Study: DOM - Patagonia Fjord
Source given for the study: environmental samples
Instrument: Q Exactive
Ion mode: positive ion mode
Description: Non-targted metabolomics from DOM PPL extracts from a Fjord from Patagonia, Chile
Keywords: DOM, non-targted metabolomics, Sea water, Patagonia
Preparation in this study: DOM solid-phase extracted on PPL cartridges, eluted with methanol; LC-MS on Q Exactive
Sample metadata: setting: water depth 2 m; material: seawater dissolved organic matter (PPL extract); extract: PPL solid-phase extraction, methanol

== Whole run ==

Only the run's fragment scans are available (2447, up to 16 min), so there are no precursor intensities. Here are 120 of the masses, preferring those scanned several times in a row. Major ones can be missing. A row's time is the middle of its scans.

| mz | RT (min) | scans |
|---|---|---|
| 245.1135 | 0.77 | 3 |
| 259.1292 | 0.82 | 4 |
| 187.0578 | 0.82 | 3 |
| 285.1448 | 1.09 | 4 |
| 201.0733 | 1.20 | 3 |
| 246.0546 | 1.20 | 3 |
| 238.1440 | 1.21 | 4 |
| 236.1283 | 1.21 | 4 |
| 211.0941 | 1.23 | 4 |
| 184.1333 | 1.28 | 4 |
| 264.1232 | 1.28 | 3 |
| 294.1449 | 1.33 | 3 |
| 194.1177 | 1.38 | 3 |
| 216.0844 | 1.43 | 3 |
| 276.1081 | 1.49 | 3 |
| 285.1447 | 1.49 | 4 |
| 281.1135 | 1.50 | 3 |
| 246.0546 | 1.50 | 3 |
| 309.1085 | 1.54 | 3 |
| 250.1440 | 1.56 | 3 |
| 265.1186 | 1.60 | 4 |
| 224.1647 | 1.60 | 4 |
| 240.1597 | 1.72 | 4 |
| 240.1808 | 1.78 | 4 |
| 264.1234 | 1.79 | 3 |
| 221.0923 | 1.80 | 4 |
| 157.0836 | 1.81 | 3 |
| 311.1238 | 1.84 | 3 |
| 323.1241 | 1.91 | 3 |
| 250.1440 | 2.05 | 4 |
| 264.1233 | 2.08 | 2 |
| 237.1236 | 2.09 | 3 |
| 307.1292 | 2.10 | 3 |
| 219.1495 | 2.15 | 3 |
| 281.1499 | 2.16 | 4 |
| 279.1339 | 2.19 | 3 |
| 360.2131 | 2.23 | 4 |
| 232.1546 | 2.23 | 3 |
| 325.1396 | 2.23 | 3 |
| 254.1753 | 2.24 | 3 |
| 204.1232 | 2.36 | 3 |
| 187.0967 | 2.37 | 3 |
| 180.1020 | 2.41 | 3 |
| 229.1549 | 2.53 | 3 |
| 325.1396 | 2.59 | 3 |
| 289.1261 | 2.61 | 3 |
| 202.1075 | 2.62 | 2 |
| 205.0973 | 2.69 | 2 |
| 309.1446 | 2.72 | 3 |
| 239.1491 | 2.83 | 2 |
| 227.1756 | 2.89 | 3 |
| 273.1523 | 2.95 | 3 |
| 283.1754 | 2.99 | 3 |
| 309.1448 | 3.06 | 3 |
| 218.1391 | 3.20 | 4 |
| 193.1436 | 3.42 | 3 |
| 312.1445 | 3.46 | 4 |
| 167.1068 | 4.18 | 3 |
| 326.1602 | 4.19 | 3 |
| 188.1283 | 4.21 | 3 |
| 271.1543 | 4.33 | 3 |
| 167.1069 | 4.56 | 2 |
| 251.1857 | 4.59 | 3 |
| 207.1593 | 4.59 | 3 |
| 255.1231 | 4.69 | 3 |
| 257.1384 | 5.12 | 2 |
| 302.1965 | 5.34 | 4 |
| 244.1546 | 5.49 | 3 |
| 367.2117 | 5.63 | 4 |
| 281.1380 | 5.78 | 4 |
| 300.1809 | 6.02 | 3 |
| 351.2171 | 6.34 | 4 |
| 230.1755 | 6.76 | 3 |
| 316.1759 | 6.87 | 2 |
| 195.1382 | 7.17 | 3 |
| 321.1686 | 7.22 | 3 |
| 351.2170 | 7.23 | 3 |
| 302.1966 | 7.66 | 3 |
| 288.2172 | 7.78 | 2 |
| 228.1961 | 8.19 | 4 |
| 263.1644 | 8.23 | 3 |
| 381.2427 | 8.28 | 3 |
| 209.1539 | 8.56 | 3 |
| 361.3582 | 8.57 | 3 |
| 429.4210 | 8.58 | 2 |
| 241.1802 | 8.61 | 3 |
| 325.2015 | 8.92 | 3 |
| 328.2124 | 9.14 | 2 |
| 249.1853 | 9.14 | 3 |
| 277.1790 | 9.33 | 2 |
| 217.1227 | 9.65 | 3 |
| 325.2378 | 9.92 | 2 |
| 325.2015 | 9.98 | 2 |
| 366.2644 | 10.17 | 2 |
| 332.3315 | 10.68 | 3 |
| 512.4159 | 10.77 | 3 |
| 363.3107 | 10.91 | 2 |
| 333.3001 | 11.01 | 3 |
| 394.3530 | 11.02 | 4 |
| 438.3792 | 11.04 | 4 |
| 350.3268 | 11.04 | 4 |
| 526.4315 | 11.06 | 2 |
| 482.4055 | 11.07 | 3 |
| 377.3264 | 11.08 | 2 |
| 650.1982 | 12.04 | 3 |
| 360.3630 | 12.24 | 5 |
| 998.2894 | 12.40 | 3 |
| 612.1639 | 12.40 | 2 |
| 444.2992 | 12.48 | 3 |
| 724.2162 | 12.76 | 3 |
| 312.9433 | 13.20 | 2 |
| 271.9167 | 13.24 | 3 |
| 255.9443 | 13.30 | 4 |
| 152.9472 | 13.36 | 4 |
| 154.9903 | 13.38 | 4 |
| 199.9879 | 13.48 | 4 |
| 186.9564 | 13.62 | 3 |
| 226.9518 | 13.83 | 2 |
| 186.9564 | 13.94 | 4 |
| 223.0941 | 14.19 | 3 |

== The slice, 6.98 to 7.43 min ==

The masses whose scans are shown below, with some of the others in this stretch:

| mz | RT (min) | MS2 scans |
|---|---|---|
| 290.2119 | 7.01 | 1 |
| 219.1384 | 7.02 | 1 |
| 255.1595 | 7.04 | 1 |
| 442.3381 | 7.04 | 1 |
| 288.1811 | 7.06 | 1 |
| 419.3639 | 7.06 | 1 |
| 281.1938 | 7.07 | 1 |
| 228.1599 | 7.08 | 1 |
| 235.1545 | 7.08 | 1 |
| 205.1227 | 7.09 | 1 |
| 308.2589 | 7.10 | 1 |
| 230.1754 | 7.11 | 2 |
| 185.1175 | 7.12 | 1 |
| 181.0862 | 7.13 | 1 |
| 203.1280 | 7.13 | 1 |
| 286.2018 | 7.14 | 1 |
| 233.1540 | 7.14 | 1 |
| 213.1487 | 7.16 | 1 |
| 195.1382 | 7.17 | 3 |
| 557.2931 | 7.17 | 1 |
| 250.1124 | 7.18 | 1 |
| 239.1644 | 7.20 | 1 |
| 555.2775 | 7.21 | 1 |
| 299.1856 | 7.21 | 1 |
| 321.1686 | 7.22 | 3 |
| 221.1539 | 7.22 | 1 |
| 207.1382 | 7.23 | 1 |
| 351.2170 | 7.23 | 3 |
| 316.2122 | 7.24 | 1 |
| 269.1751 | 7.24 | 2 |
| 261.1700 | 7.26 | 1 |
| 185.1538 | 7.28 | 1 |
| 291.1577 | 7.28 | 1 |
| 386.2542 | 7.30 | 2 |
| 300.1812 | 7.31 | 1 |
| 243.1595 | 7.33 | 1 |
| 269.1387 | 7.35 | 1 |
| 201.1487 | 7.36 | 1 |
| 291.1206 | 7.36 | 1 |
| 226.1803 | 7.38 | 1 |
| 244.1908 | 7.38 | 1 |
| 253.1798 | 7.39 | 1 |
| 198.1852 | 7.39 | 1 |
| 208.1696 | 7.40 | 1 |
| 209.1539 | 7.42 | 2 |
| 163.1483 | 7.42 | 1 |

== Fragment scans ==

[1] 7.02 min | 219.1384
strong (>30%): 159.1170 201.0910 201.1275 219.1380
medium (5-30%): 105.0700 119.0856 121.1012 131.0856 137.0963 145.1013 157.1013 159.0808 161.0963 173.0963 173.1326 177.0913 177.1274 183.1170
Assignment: The ion is C14H19O2+. Confidence 1.00.
Peaks: 219.1380 precursor | 201.1275 C14H17O+ (H2O lost) | 183.1170 C14H15+ (2 H2O lost) | 177.1274 C12H17O+ (C2H2O lost) | 177.0913 C11H13O2+ (C3H6 lost) | 173.1326 C13H17+ (CH2O2 lost) | 173.0963 C12H13O+ (C2H6O lost) | 161.0963 C11H13O+ (C3H6O lost) | 159.1170 C12H15+ (C2H4O2 lost) | 159.0808 C11H11O+ (C3H8O lost) | 157.1013 C12H13+ (C2H6O2 lost) | 145.1013 C11H13+ (C3H6O2 lost) | 137.0963 C9H13O+ (C5H6O lost) | 131.0856 C10H11+ (C4H8O2 lost) | 119.0856 C9H11+ (C5H8O2 lost) | 105.0700 C8H9+ (C6H10O2 lost)

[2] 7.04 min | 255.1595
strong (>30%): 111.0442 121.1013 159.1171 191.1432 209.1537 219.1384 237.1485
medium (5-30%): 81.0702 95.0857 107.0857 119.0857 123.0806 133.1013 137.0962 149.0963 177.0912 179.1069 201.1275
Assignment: Ion C14H23O4+, likely [M+H]+ of C14H22O4; structure open. Confidence 0.93.
Peaks: 237.1485 C14H21O3+ (H2O lost) | 219.1384 C14H19O2+ (2 H2O lost) | 209.1537 C13H21O2+ (CH2O2 lost) | 201.1275 C14H17O+ (3 H2O lost) | 191.1432 C13H19O+ (CH2O2 + H2O lost) | 179.1069 C11H15O2+ (C3H8O2 lost) | 177.0912 C11H13O2+ | 159.1171 C12H15+ | 149.0963 C10H13O+ (C4H10O3 lost) | 137.0962 C9H13O+ (C5H10O3 lost) | 119.0857 C9H11+ (C5H12O4 lost) | 111.0442 C6H7O2+ (C8H16O2 lost) | 107.0857 C8H11+ (C6H12O4 lost) | 95.0857 C7H11+ (C7H12O4 lost) | 81.0702 C6H9+ (C8H14O4 lost)

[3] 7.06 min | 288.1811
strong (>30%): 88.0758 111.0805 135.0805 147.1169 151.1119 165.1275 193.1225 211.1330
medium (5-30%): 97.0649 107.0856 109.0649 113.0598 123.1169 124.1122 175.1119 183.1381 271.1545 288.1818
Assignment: The ion is C14H26NO5+. Confidence 1.00.
Peaks: 288.1818 precursor | 271.1545 C14H23O5+ (NH3 lost) | 211.1330 C12H19O3+ (C2H7NO2 lost) | 193.1225 C12H17O2+ | 183.1381 C11H19O2+ (C3H7NO3 lost) | 175.1119 C12H15O+ | 165.1275 C11H17O+ (C3H9NO4 lost) | 151.1119 C10H15O+ (C4H11NO4 lost) | 147.1169 C11H15+ | 135.0805 C9H11O+ | 123.1169 C9H15+ (C5H11NO5 lost) | 113.0598 C6H9O2+ (C8H17NO3 lost) | 111.0805 C7H11O+ (C7H15NO4 lost) | 109.0649 C7H9O+ (C7H17NO4 lost) | 107.0856 C8H11+ (C6H15NO5 lost) | 97.0649 C6H9O+ (C8H17NO4 lost)

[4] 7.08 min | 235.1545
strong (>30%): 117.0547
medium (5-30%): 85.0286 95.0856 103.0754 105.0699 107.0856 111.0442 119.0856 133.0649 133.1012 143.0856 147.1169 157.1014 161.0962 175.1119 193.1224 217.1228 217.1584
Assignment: Ion C11H23O5+, likely [M+H]+ of C11H22O5; structure open. Confidence 0.95.
Peaks: 133.0649 C9H9O+ | 119.0856 C9H11+ | 117.0547 C5H9O3+ (C6H14O2 lost) | 111.0442 C6H7O2+ | 107.0856 C8H11+ | 105.0699 C8H9+ | 103.0754 C5H11O2+ (C6H12O3 lost) | 95.0856 C7H11+ | 85.0286 C4H5O2+

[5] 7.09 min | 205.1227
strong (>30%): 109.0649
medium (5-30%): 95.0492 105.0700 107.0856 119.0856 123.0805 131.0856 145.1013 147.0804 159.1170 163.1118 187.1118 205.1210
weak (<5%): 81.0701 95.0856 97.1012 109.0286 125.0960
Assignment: The ion is C13H17O2+. Confidence 1.00.
Peaks: 205.1210 precursor | 187.1118 C13H15O+ (H2O lost) | 163.1118 C11H15O+ (C2H2O lost) | 159.1170 C12H15+ (CH2O2 lost) | 147.0804 C10H11O+ (C3H6O lost) | 145.1013 C11H13+ (C2H4O2 lost) | 131.0856 C10H11+ (C3H6O2 lost) | 119.0856 C9H11+ (C4H6O2 lost) | 109.0649 C7H9O+ (C6H8O lost) | 109.0286 C6H5O2+ (C7H12 lost) | 107.0856 C8H11+ (C5H6O2 lost) | 105.0700 C8H9+ (C5H8O2 lost) | 97.1012 C7H13+ (C6H4O2 lost) | 95.0856 C7H11+ (C6H6O2 lost) | 95.0492 C6H7O+ (C7H10O lost) | 81.0701 C6H9+ (C7H8O2 lost)

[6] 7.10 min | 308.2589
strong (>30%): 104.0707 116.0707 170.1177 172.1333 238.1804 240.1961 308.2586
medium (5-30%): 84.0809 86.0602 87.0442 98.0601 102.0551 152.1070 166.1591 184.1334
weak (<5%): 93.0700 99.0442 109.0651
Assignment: The ion is C19H34NO2+. Confidence 1.00.
Peaks: 308.2586 precursor | 240.1961 C14H26NO2+ (C5H8 lost) | 238.1804 C14H24NO2+ (C5H10 lost) | 184.1334 C10H18NO2+ (C9H16 lost) | 172.1333 C9H18NO2+ (C10H16 lost) | 170.1177 C9H16NO2+ (C10H18 lost) | 166.1591 C11H20N+ (C8H14O2 lost) | 152.1070 C9H14NO+ (C10H20O lost) | 116.0707 C5H10NO2+ (C14H24 lost) | 104.0707 C4H10NO2+ | 102.0551 C4H8NO2+ | 99.0442 C5H7O2+ | 98.0601 C5H8NO+ | 87.0442 C4H7O2+ | 86.0602 C4H8NO+ | 84.0809 C5H10N+

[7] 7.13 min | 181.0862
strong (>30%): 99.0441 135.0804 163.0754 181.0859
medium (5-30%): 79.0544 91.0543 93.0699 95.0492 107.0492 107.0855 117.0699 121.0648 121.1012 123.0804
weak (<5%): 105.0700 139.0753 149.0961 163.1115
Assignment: The ion is C10H13O3+. Confidence 1.00.
Peaks: 181.0859 precursor | 163.0754 C10H11O2+ (H2O lost) | 135.0804 C9H11O+ (CH2O2 lost) | 121.0648 C8H9O+ (C2H4O2 lost) | 117.0699 C9H9+ (CH2O2 + H2O lost) | 107.0855 C8H11+ (C2H2O3 lost) | 107.0492 C7H7O+ (C3H6O2 lost) | 99.0441 C5H7O2+ (C5H6O lost) | 95.0492 C6H7O+ (C4H6O2 lost) | 93.0699 C7H9+ (C3H4O3 lost) | 91.0543 C7H7+ (C3H6O3 lost) | 79.0544 C6H7+ (C4H6O3 lost)

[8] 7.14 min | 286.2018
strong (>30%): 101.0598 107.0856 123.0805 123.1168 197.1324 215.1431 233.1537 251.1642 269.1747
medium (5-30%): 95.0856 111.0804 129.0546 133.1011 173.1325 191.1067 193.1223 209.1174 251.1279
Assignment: Ion C15H28NO4+, likely [M+NH4]+ of C15H24O4; structure open. Confidence 0.95.
Peaks: 269.1747 C15H25O4+ (NH3 lost) | 251.1642 C15H23O3+ (H2O + NH3 lost) | 233.1537 C15H21O2+ (2 H2O + NH3 lost) | 215.1431 C15H19O+ | 209.1174 C12H17O3+ | 197.1324 C15H17+ | 193.1223 C12H17O2+ | 191.1067 C12H15O2+ | 173.1325 C13H17+ | 129.0546 C6H9O3+ (C9H19NO lost) | 123.1168 C9H15+ (C6H13NO4 lost) | 111.0804 C7H11O+ (C8H17NO3 lost) | 107.0856 C8H11+ (C7H17NO4 lost) | 101.0598 C5H9O2+ (C10H19NO2 lost) | 95.0856 C7H11+ (C8H17NO4 lost)

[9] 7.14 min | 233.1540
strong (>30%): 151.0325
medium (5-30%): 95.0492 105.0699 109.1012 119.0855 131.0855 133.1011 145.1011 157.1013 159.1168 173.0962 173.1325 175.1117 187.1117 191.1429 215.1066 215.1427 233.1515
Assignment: The ion is C15H21O2+.

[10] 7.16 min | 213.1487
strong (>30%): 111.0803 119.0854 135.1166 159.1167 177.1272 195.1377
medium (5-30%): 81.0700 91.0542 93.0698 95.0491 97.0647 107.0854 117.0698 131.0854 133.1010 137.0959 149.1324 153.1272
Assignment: The ion is C12H21O3+. Confidence 1.00.
Peaks: 195.1377 C12H19O2+ (H2O lost) | 177.1272 C12H17O+ (2 H2O lost) | 159.1167 C12H15+ (3 H2O lost) | 153.1272 C10H17O+ (C2H4O2 lost) | 149.1324 C11H17+ (CH2O2 + H2O lost) | 137.0959 C9H13O+ (C3H8O2 lost) | 135.1166 C10H15+ (C2H6O3 lost) | 131.0854 C10H11+ | 119.0854 C9H11+ | 117.0698 C9H9+ | 111.0803 C7H11O+ (C5H10O2 lost) | 107.0854 C8H11+ (C4H10O3 lost) | 97.0647 C6H9O+ (C6H12O2 lost) | 95.0491 C6H7O+ (C6H14O2 lost) | 93.0698 C7H9+ (C5H12O3 lost) | 91.0542 C7H7+ | 81.0700 C6H9+ (C6H12O3 lost)

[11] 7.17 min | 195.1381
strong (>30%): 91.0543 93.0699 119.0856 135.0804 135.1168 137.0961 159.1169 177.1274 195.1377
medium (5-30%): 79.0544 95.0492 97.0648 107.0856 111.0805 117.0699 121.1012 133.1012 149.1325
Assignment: The ion is C12H19O2+. Confidence 1.00.
Peaks: 195.1377 precursor | 177.1274 C12H17O+ (H2O lost) | 159.1169 C12H15+ (2 H2O lost) | 149.1325 C11H17+ (CH2O2 lost) | 137.0961 C9H13O+ (C3H6O lost) | 135.1168 C10H15+ (C2H4O2 lost) | 135.0804 C9H11O+ (C3H8O lost) | 119.0856 C9H11+ (C3H8O2 lost) | 117.0699 C9H9+ | 111.0805 C7H11O+ (C5H8O lost) | 107.0856 C8H11+ (C4H8O2 lost) | 97.0648 C6H9O+ (C6H10O lost) | 95.0492 C6H7O+ (C6H12O lost) | 93.0699 C7H9+ (C5H10O2 lost) | 91.0543 C7H7+ (C5H12O2 lost) | 79.0544 C6H7+ (C6H12O2 lost)

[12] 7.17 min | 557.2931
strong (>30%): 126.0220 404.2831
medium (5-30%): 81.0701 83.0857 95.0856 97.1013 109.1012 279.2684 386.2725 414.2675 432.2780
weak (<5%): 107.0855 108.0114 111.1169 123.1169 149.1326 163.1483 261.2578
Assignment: Ion C24H49N2O8S2+, likely [M+H]+ of C24H48N2O8S2; structure open. Confidence 0.78.
Peaks: 432.2780 C22H42NO5S+ (C2H7NO3S lost) | 414.2675 C22H40NO4S+ | 404.2831 C21H42NO4S+ (C3H7NO4S lost) | 386.2725 C21H40NO3S+ (C3H9NO5S lost) | 279.2684 C19H35O+ | 261.2578 C19H33+ | 149.1326 C11H17+ | 126.0220 C2H8NO3S+ | 123.1169 C9H15+ | 111.1169 C8H15+ | 109.1012 C8H13+ | 97.1013 C7H13+ | 95.0856 C7H11+ | 83.0857 C6H11+ | 81.0701 C6H9+
Chance of each structure for C24H48N2O8S2 [M+H]+: 10% O=C(CCCCCCCCCCCCCCCCCCC(=O)NCCS(=O)(=O)O)NCCS(=O)(=O)O (in silico) | 90% none of these

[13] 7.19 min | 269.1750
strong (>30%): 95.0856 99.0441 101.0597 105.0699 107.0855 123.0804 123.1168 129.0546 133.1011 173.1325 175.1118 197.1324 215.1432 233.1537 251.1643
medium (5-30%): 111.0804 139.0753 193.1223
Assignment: The ion is C15H25O4+. Confidence 1.00.
Peaks: 251.1643 C15H23O3+ (H2O lost) | 233.1537 C15H21O2+ (2 H2O lost) | 215.1432 C15H19O+ (3 H2O lost) | 197.1324 C15H17+ | 193.1223 C12H17O2+ (C3H8O2 lost) | 175.1118 C12H15O+ | 173.1325 C13H17+ | 139.0753 C8H11O2+ (C7H14O2 lost) | 129.0546 C6H9O3+ (C9H16O lost) | 123.1168 C9H15+ (C6H10O4 lost) | 111.0804 C7H11O+ (C8H14O3 lost) | 107.0855 C8H11+ (C7H14O4 lost) | 105.0699 C8H9+ (C7H16O4 lost) | 101.0597 C5H9O2+ (C10H16O2 lost) | 99.0441 C5H7O2+ (C10H18O2 lost) | 95.0856 C7H11+ (C8H14O4 lost)

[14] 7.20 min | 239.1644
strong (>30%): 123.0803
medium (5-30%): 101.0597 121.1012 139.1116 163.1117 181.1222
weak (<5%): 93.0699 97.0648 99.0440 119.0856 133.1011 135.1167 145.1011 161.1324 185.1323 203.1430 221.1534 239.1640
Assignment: The ion is C14H23O3+. Confidence 0.97.
Peaks: 239.1640 precursor | 181.1222 C11H17O2+ (C3H6O lost) | 163.1117 C11H15O+ (C3H8O2 lost) | 145.1011 C11H13+ | 139.1116 C9H15O+ (C5H8O2 lost) | 101.0597 C5H9O2+ (C9H14O lost)

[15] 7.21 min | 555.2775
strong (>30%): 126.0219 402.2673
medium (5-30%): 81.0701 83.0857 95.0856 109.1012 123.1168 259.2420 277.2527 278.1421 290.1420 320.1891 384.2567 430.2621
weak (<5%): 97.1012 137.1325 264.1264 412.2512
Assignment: Ion C24H47N2O8S2+, likely [M+H]+ of C24H46N2O8S2; structure open. Confidence 0.76.
Peaks: 430.2621 C22H40NO5S+ (C2H7NO3S lost) | 412.2512 C22H38NO4S+ | 402.2673 C21H40NO4S+ (C3H7NO4S lost) | 384.2567 C21H38NO3S+ (C3H9NO5S lost) | 320.1891 C15H30NO4S+ | 290.1420 C13H24NO4S+ | 278.1421 C12H24NO4S+ | 277.2527 C19H33O+ | 264.1264 C11H22NO4S+ | 259.2420 C19H31+ | 137.1325 C10H17+ | 126.0219 C2H8NO3S+ | 123.1168 C9H15+ | 109.1012 C8H13+ | 97.1012 C7H13+ | 95.0856 C7H11+ | 83.0857 C6H11+ | 81.0701 C6H9+

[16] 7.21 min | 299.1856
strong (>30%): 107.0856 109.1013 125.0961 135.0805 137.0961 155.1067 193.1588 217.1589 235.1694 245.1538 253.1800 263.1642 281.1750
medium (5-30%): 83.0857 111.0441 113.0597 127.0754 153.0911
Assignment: The ion is C16H27O5+. Confidence 0.99.
Peaks: 281.1750 C16H25O4+ (H2O lost) | 263.1642 C16H23O3+ (2 H2O lost) | 253.1800 C15H25O3+ (CH2O2 lost) | 245.1538 C16H21O2+ (3 H2O lost) | 235.1694 C15H23O2+ (CH2O2 + H2O lost) | 217.1589 C15H21O+ | 193.1588 C13H21O+ (C3H6O4 lost) | 155.1067 C9H15O2+ (C7H12O3 lost) | 153.0911 C9H13O2+ (C7H14O3 lost) | 137.0961 C9H13O+ (C7H14O4 lost) | 135.0805 C9H11O+ (C7H16O4 lost) | 127.0754 C7H11O2+ (C9H16O3 lost) | 125.0961 C8H13O+ (C8H14O4 lost) | 113.0597 C6H9O2+ (C10H18O3 lost) | 111.0441 C6H7O2+ (C10H20O3 lost) | 109.1013 C8H13+ (C8H14O5 lost) | 107.0856 C8H11+ (C8H16O5 lost) | 83.0857 C6H11+

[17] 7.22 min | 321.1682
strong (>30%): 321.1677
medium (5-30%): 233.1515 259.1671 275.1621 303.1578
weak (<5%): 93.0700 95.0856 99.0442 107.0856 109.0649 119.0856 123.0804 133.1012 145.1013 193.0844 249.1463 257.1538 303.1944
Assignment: Ion C16H26NaO5+, likely [M+Na]+ of C16H26O5; structure open. Confidence 0.94.
Peaks: 321.1677 precursor | 303.1578 C16H24NaO4+ (H2O lost) | 275.1621 C15H24NaO3+ (CH2O2 lost) | 259.1671 C15H24NaO2+ (CH2O3 lost) | 249.1463 C13H22NaO3+ (C3H4O2 lost) | 233.1515 C13H22NaO2+ (C3H4O3 lost) | 193.0844 C9H14NaO3+ (C7H12O2 lost) | 145.1013 C11H13+ | 119.0856 C9H11+ | 109.0649 C7H9O+ | 107.0856 C8H11+ | 99.0442 C5H7O2+ | 95.0856 C7H11+ | 93.0700 C7H9+
Chance of each structure for C16H26O5 [M+Na]+: 13% CC1CCC2(C)C(C)C(O)OC3OC4(C)CCC1C32OO4 | 7% CC1CCC2C(C)C(O)OC3OC4(C)CCC1C32COO4 | 3% CC1CCC2C(C)C(O)OC3OC4(C)CCCC1C32OO4 | 77% none of these

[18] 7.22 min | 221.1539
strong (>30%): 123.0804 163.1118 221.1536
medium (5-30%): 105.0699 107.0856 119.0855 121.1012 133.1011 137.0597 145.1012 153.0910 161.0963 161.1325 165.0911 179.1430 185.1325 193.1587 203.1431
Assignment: The ion is C14H21O2+. Confidence 1.00.
Peaks: 221.1536 precursor | 203.1431 C14H19O+ (H2O lost) | 193.1587 C13H21O+ (CO lost) | 185.1325 C14H17+ (2 H2O lost) | 179.1430 C12H19O+ (C2H2O lost) | 165.0911 C10H13O2+ (C4H8 lost) | 163.1118 C11H15O+ (C3H6O lost) | 161.1325 C12H17+ (C2H4O2 lost) | 161.0963 C11H13O+ (C3H8O lost) | 153.0910 C9H13O2+ (C5H8 lost) | 145.1012 C11H13+ (C3H8O2 lost) | 137.0597 C8H9O2+ (C6H12 lost) | 119.0855 C9H11+ (C5H10O2 lost) | 107.0856 C8H11+ (C6H10O2 lost) | 105.0699 C8H9+ (C6H12O2 lost)

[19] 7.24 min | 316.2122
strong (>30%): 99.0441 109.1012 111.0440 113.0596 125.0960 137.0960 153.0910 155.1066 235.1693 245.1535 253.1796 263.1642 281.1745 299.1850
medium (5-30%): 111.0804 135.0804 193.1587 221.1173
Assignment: Comes out with scan 17, and the two masses fit one molecule, C16H26O5, as [M+Na]+ there and [M+NH4]+ here. That would make the ion C16H30NO5+.
Peaks: 299.1850 C16H27O5+ (NH3 lost) | 281.1745 C16H25O4+ (H2O + NH3 lost) | 263.1642 C16H23O3+ (2 H2O + NH3 lost) | 253.1796 C15H25O3+ (CH5NO2 lost) | 245.1535 C16H21O2+ | 235.1693 C15H23O2+ | 221.1173 C13H17O3+ | 193.1587 C13H21O+ (C3H9NO4 lost) | 155.1066 C9H15O2+ (C7H15NO3 lost) | 153.0910 C9H13O2+ (C7H17NO3 lost) | 137.0960 C9H13O+ (C7H17NO4 lost) | 135.0804 C9H11O+ | 125.0960 C8H13O+ (C8H17NO4 lost) | 113.0596 C6H9O2+ | 111.0804 C7H11O+ | 111.0440 C6H7O2+ | 109.1012 C8H13+ | 99.0441 C5H7O2+

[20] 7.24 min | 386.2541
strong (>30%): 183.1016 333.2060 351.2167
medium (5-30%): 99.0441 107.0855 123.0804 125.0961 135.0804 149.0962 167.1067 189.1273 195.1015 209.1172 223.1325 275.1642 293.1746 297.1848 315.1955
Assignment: Ion formula probably C20H36NO6+. Confidence 0.85.
Peaks: 351.2167 C20H31O5+ (H2O + NH3 lost) | 333.2060 C20H29O4+ (2 H2O + NH3 lost) | 315.1955 C20H27O3+ | 297.1848 C20H25O2+ | 293.1746 C17H25O4+ | 275.1642 C17H23O3+ | 223.1325 C13H19O3+ (C7H17NO3 lost) | 209.1172 C12H17O3+ (C8H19NO3 lost) | 195.1015 C11H15O3+ (C9H21NO3 lost) | 189.1273 C13H17O+ | 183.1016 C10H15O3+ | 167.1067 C10H15O2+ | 149.0962 C10H13O+ | 135.0804 C9H11O+ | 125.0961 C8H13O+ | 107.0855 C8H11+ | 99.0441 C5H7O2+

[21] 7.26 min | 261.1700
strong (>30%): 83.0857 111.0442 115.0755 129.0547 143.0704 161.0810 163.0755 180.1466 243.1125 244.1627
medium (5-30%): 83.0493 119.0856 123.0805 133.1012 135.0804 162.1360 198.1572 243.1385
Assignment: Ion formula probably C13H25O5+. Confidence 0.60.
Peaks: 163.0755 C10H11O2+ | 161.0810 C7H13O4+ (C6H12O lost) | 143.0704 C7H11O3+ (C6H14O2 lost) | 135.0804 C9H11O+ | 129.0547 C6H9O3+ (C7H16O2 lost) | 119.0856 C9H11+ | 115.0755 C6H11O2+ (C7H14O3 lost) | 111.0442 C6H7O2+ | 83.0857 C6H11+ (C7H14O5 lost) | 83.0493 C5H7O+ (C8H18O4 lost)
Chance of each structure for C13H24O5 [M+H]+: 19% CC(C)(C)OC(=O)CC1CC(CO)OC(C)(C)O1 | 15% 6-O-(6-hydroxyhexyl) 1-O-methyl hexanedioate, COC(=O)CCCCC(=O)OCCCCCCO | 66% none of these

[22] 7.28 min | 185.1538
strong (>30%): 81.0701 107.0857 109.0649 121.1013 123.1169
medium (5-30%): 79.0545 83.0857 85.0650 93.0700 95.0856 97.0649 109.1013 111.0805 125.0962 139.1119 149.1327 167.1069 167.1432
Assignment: The ion is C11H21O2+. Confidence 1.00.
Peaks: 167.1432 C11H19O+ (H2O lost) | 149.1327 C11H17+ (2 H2O lost) | 139.1119 C9H15O+ (C2H6O lost) | 125.0962 C8H13O+ (C3H8O lost) | 123.1169 C9H15+ (C2H6O2 lost) | 111.0805 C7H11O+ (C4H10O lost) | 109.1013 C8H13+ (C3H8O2 lost) | 107.0857 C8H11+ | 97.0649 C6H9O+ (C5H12O lost) | 95.0856 C7H11+ (C4H10O2 lost) | 93.0700 C7H9+ | 85.0650 C5H9O+ (C6H12O lost) | 83.0857 C6H11+ (C5H10O2 lost) | 81.0701 C6H9+ (C5H12O2 lost) | 79.0545 C6H7+

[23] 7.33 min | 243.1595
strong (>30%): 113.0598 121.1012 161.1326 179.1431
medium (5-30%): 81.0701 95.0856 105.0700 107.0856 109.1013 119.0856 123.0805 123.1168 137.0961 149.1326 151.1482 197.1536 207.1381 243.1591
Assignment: Level 3: related to the [M+H]+ ion of Dodecanedioic acid, O=C(O)CCCCCCCCCCC(=O)O, with +C (+12.0000 Da). Formula C13H22O4, [M+H]+. The scaffold is a hypothesis.
Peaks: 243.1591 precursor | 207.1381 C13H19O2+ (2 H2O lost) | 197.1536 C12H21O2+ (CH2O2 lost) | 179.1431 C12H19O+ (CH2O2 + H2O lost) | 161.1326 C12H17+ | 149.1326 C11H17+ (C2H6O4 lost) | 137.0961 C9H13O+ (C4H10O3 lost) | 123.1168 C9H15+ (C4H8O4 lost) | 119.0856 C9H11+ | 113.0598 C6H9O2+ (C7H14O2 lost) | 109.1013 C8H13+ (C5H10O4 lost) | 107.0856 C8H11+ (C5H12O4 lost) | 105.0700 C8H9+ | 95.0856 C7H11+ (C6H12O4 lost) | 81.0701 C6H9+ (C7H14O4 lost)

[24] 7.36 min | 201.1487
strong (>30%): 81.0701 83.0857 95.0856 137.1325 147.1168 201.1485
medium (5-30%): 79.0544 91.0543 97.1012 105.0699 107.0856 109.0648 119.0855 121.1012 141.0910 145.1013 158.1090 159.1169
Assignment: Level 3: related to the [M+H-H2O]+ ion of Brassylic acid, O=C(O)CCCCCCCCCCCC(=O)O, with -C2H2 (-26.0157 Da). That gives C11H21O3+. The scaffold is a hypothesis.
Peaks: 201.1485 precursor | 147.1168 C11H15+ (3 H2O lost) | 137.1325 C10H17+ (CH2O2 + H2O lost) | 119.0855 C9H11+ | 107.0856 C8H11+ | 105.0699 C8H9+ | 97.1012 C7H13+ (C4H8O3 lost) | 95.0856 C7H11+ (C4H10O3 lost) | 91.0543 C7H7+ | 83.0857 C6H11+ (C5H10O3 lost) | 81.0701 C6H9+ (C5H12O3 lost) | 79.0544 C6H7+

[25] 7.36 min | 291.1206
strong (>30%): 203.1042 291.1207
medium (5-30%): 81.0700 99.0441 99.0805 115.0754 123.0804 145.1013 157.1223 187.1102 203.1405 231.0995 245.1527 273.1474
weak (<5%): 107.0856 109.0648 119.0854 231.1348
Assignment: Ion C14H20NaO5+, likely [M+Na]+ of C14H20O5; structure open. Confidence 0.85.
Peaks: 291.1207 precursor | 231.0995 C12H16NaO3+ (C2H4O2 lost) | 203.1405 C12H20NaO+ (C2O4 lost) | 203.1042 C11H16NaO2+ (C3H4O3 lost) | 187.1102 C11H16NaO+ (C3H4O4 lost) | 157.1223 C9H17O2+ (C5H3NaO3 lost) | 145.1013 C11H13+ (C3H7NaO5 lost) | 119.0854 C9H11+ (C5H9NaO5 lost) | 115.0754 C6H11O2+ (C8H9NaO3 lost) | 109.0648 C7H9O+ (C7H11NaO4 lost) | 107.0856 C8H11+ (C6H9NaO5 lost) | 99.0805 C6H11O+ (C8H9NaO4 lost) | 99.0441 C5H7O2+ (C9H13NaO3 lost) | 81.0700 C6H9+

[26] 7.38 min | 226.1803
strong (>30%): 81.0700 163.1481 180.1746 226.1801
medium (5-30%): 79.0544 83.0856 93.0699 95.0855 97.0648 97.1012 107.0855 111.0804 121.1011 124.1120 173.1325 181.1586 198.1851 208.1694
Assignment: Level 3: related to the [M+H-H2O]+ ion of Brassylic acid, O=C(O)CCCCCCCCCCCC(=O)O, with +HN -O (-0.9840 Da). That gives C13H24NO2+. Suggests O replaced by NH (such as acid to amide). The formula is firmer than the structure.
Peaks: 226.1801 precursor | 208.1694 C13H22NO+ (H2O lost) | 181.1586 C12H21O+ (CH3NO lost) | 180.1746 C12H22N+ (CH2O2 lost) | 173.1325 C13H17+ (2 H2O + NH3 lost) | 163.1481 C12H19+ (CH5NO2 lost) | 124.1120 C8H14N+ (C5H10O2 lost) | 111.0804 C7H11O+ (C6H13NO lost) | 107.0855 C8H11+ (C5H13NO2 lost) | 97.1012 C7H13+ (C6H11NO2 lost) | 97.0648 C6H9O+ (C7H15NO lost) | 95.0855 C7H11+ (C6H13NO2 lost) | 93.0699 C7H9+ (C6H15NO2 lost) | 83.0856 C6H11+ (C7H13NO2 lost) | 81.0700 C6H9+ (C7H15NO2 lost) | 79.0544 C6H7+ (C7H17NO2 lost)

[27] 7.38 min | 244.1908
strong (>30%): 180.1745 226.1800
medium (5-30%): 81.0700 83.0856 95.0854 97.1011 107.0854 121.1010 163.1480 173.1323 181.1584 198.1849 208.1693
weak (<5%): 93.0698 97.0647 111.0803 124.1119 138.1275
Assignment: Ion C13H26NO3+, likely [M+H]+ of C13H25NO3; structure open. Confidence 0.99. Class: Fatty Acyls.
Peaks: 226.1800 C13H24NO2+ (H2O lost) | 208.1693 C13H22NO+ (2 H2O lost) | 198.1849 C12H24NO+ (CH2O2 lost) | 181.1584 C12H21O+ (CH5NO2 lost) | 180.1745 C12H22N+ (CH2O2 + H2O lost) | 173.1323 C13H17+ | 163.1480 C12H19+ | 107.0854 C8H11+ | 97.1011 C7H13+ (C6H13NO3 lost) | 95.0854 C7H11+ (C6H15NO3 lost) | 93.0698 C7H9+ | 83.0856 C6H11+ (C7H15NO3 lost) | 81.0700 C6H9+ (C7H17NO3 lost)
Chance of each structure for C13H25NO3 [M+H]+: 21% 13-amino-13-oxotridecanoic acid, NC(=O)CCCCCCCCCCCC(=O)O (in silico) | 79% none of these

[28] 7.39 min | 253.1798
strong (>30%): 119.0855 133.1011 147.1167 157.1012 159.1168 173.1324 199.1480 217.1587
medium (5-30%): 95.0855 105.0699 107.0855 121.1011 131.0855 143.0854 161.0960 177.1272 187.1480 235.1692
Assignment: Ion C15H25O3+, likely [M+H]+ of C15H24O3; structure open. Confidence 0.84.
Peaks: 235.1692 C15H23O2+ (H2O lost) | 217.1587 C15H21O+ (2 H2O lost) | 199.1480 C15H19+ (3 H2O lost) | 187.1480 C14H19+ | 177.1272 C12H17O+ (C3H8O2 lost) | 173.1324 C13H17+ | 159.1168 C12H15+ | 157.1012 C12H13+ | 147.1167 C11H15+ (C4H10O3 lost) | 131.0855 C10H11+ | 119.0855 C9H11+ (C6H14O3 lost) | 107.0855 C8H11+ (C7H14O3 lost) | 105.0699 C8H9+ (C7H16O3 lost) | 95.0855 C7H11+ (C8H14O3 lost)

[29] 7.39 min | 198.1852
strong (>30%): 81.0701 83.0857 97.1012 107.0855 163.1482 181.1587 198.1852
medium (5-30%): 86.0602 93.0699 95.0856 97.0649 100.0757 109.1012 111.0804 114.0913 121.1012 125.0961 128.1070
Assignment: The ion is C12H24NO+. Confidence 1.00.
Peaks: 198.1852 precursor | 181.1587 C12H21O+ (NH3 lost) | 163.1482 C12H19+ (H2O + NH3 lost) | 128.1070 C7H14NO+ (C5H10 lost) | 125.0961 C8H13O+ (C4H11N lost) | 114.0913 C6H12NO+ (C6H12 lost) | 111.0804 C7H11O+ (C5H13N lost) | 109.1012 C8H13+ (C4H11NO lost) | 107.0855 C8H11+ | 100.0757 C5H10NO+ (C7H14 lost) | 97.1012 C7H13+ (C5H11NO lost) | 97.0649 C6H9O+ (C6H15N lost) | 95.0856 C7H11+ (C5H13NO lost) | 93.0699 C7H9+ | 86.0602 C4H8NO+ (C8H16 lost) | 83.0857 C6H11+ (C6H13NO lost) | 81.0701 C6H9+ (C6H15NO lost)

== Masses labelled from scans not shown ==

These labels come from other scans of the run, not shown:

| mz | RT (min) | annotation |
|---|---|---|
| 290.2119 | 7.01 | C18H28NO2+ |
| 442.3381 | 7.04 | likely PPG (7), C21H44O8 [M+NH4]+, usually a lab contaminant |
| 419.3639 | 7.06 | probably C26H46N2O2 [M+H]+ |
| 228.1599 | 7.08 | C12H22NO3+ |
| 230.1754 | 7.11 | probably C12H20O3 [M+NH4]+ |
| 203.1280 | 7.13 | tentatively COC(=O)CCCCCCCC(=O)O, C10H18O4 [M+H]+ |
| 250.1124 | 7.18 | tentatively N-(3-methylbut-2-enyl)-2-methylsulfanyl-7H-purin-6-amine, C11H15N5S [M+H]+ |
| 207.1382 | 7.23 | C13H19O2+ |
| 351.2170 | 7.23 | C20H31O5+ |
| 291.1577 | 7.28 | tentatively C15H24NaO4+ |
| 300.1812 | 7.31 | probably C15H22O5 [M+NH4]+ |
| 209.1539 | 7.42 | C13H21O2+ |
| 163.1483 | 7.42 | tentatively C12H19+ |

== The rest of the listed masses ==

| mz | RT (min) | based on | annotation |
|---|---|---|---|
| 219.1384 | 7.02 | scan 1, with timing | probably [M+H-2H2O]+ of the molecule that gives 255.1595 (C14H22O4) |
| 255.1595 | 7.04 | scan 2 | probably C14H22O4 [M+H]+ |
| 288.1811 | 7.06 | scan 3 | C14H26NO5+ |
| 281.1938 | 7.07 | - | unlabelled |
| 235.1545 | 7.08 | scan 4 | probably C11H22O5 [M+H]+ |
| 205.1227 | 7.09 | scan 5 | C13H17O2+ |
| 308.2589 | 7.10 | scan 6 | C19H34NO2+ |
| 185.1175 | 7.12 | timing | probably [M+H-H2O]+ of the molecule that gives 203.1280 (tentatively COC(=O)CCCCCCCC(=O)O) |
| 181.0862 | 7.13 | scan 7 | C10H13O3+ |
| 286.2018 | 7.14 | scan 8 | probably C15H24O4 [M+NH4]+ |
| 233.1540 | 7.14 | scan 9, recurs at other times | probably C15H21O2+ (perhaps background, or a peak's tail) |
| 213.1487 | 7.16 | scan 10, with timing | probably [M+H]+ of the molecule that gives 230.1754 (C12H20O3) |
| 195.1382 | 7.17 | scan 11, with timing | probably [M+H-H2O]+ of the molecule that gives 230.1754 (C12H20O3) |
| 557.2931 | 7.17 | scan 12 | probably C24H48N2O8S2 [M+H]+ |
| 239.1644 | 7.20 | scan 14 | C14H23O3+ |
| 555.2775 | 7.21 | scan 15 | probably C24H46N2O8S2 [M+H]+ |
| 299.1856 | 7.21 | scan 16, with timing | probably [M+H]+ of the molecule that gives 321.1686 (C16H26O5) |
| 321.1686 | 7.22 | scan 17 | probably C16H26O5 [M+Na]+ |
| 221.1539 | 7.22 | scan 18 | C14H21O2+ |
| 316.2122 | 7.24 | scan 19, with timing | probably [M+NH4]+ of the molecule that gives 321.1686 (C16H26O5) |
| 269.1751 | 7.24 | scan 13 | C15H25O4+ |
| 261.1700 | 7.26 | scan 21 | tentatively C13H25O5+ |
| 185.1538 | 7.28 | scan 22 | C11H21O2+ |
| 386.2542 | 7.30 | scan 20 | tentatively C20H36NO6+ |
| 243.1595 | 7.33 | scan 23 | probably C13H22O4 [M+H]+ |
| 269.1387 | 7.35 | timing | probably [M+H]+ of the molecule that gives 291.1206 (C14H20O5) |
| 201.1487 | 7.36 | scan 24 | C11H21O3+ |
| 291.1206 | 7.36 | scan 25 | probably C14H20O5 [M+Na]+ |
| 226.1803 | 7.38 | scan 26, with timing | probably [M+H-H2O]+ of the molecule that gives 244.1908 (C13H25NO3) |
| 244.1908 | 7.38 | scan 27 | probably C13H25NO3 [M+H]+ |
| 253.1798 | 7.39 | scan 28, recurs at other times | probably C15H24O3 [M+H]+ (perhaps background, or a peak's tail) |
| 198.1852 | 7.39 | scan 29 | C12H24NO+ |
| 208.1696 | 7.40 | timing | probably [M+H-2H2O]+ of the molecule that gives 244.1908 (C13H25NO3) |

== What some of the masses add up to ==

- At 7.04 min, 2 masses probably come from one molecule, C14H22O4: 255.1595 [M+H]+ and 219.1384 [M+H-2H2O]+.
- At 7.11 min, 3 masses probably come from one molecule, C12H20O3: 230.1754 [M+NH4]+, 213.1487 [M+H]+ and 195.1382 [M+H-H2O]+.
- At 7.13 min, 2 masses probably come from one molecule, tentatively COC(=O)CCCCCCCC(=O)O (C10H18O4): 203.1280 [M+H]+ and 185.1175 [M+H-H2O]+.
- At 7.22 min, 3 masses probably come from one molecule, C16H26O5: 321.1686 [M+Na]+, 299.1856 [M+H]+ and 316.2122 [M+NH4]+.
- At 7.36 min, 2 masses probably come from one molecule, C14H20O5: 291.1206 [M+Na]+ and 269.1387 [M+H]+.
- At 7.38 min, 3 masses probably come from one molecule, C13H25NO3: 244.1908 [M+H]+, 226.1803 [M+H-H2O]+ and 208.1696 [M+H-2H2O]+.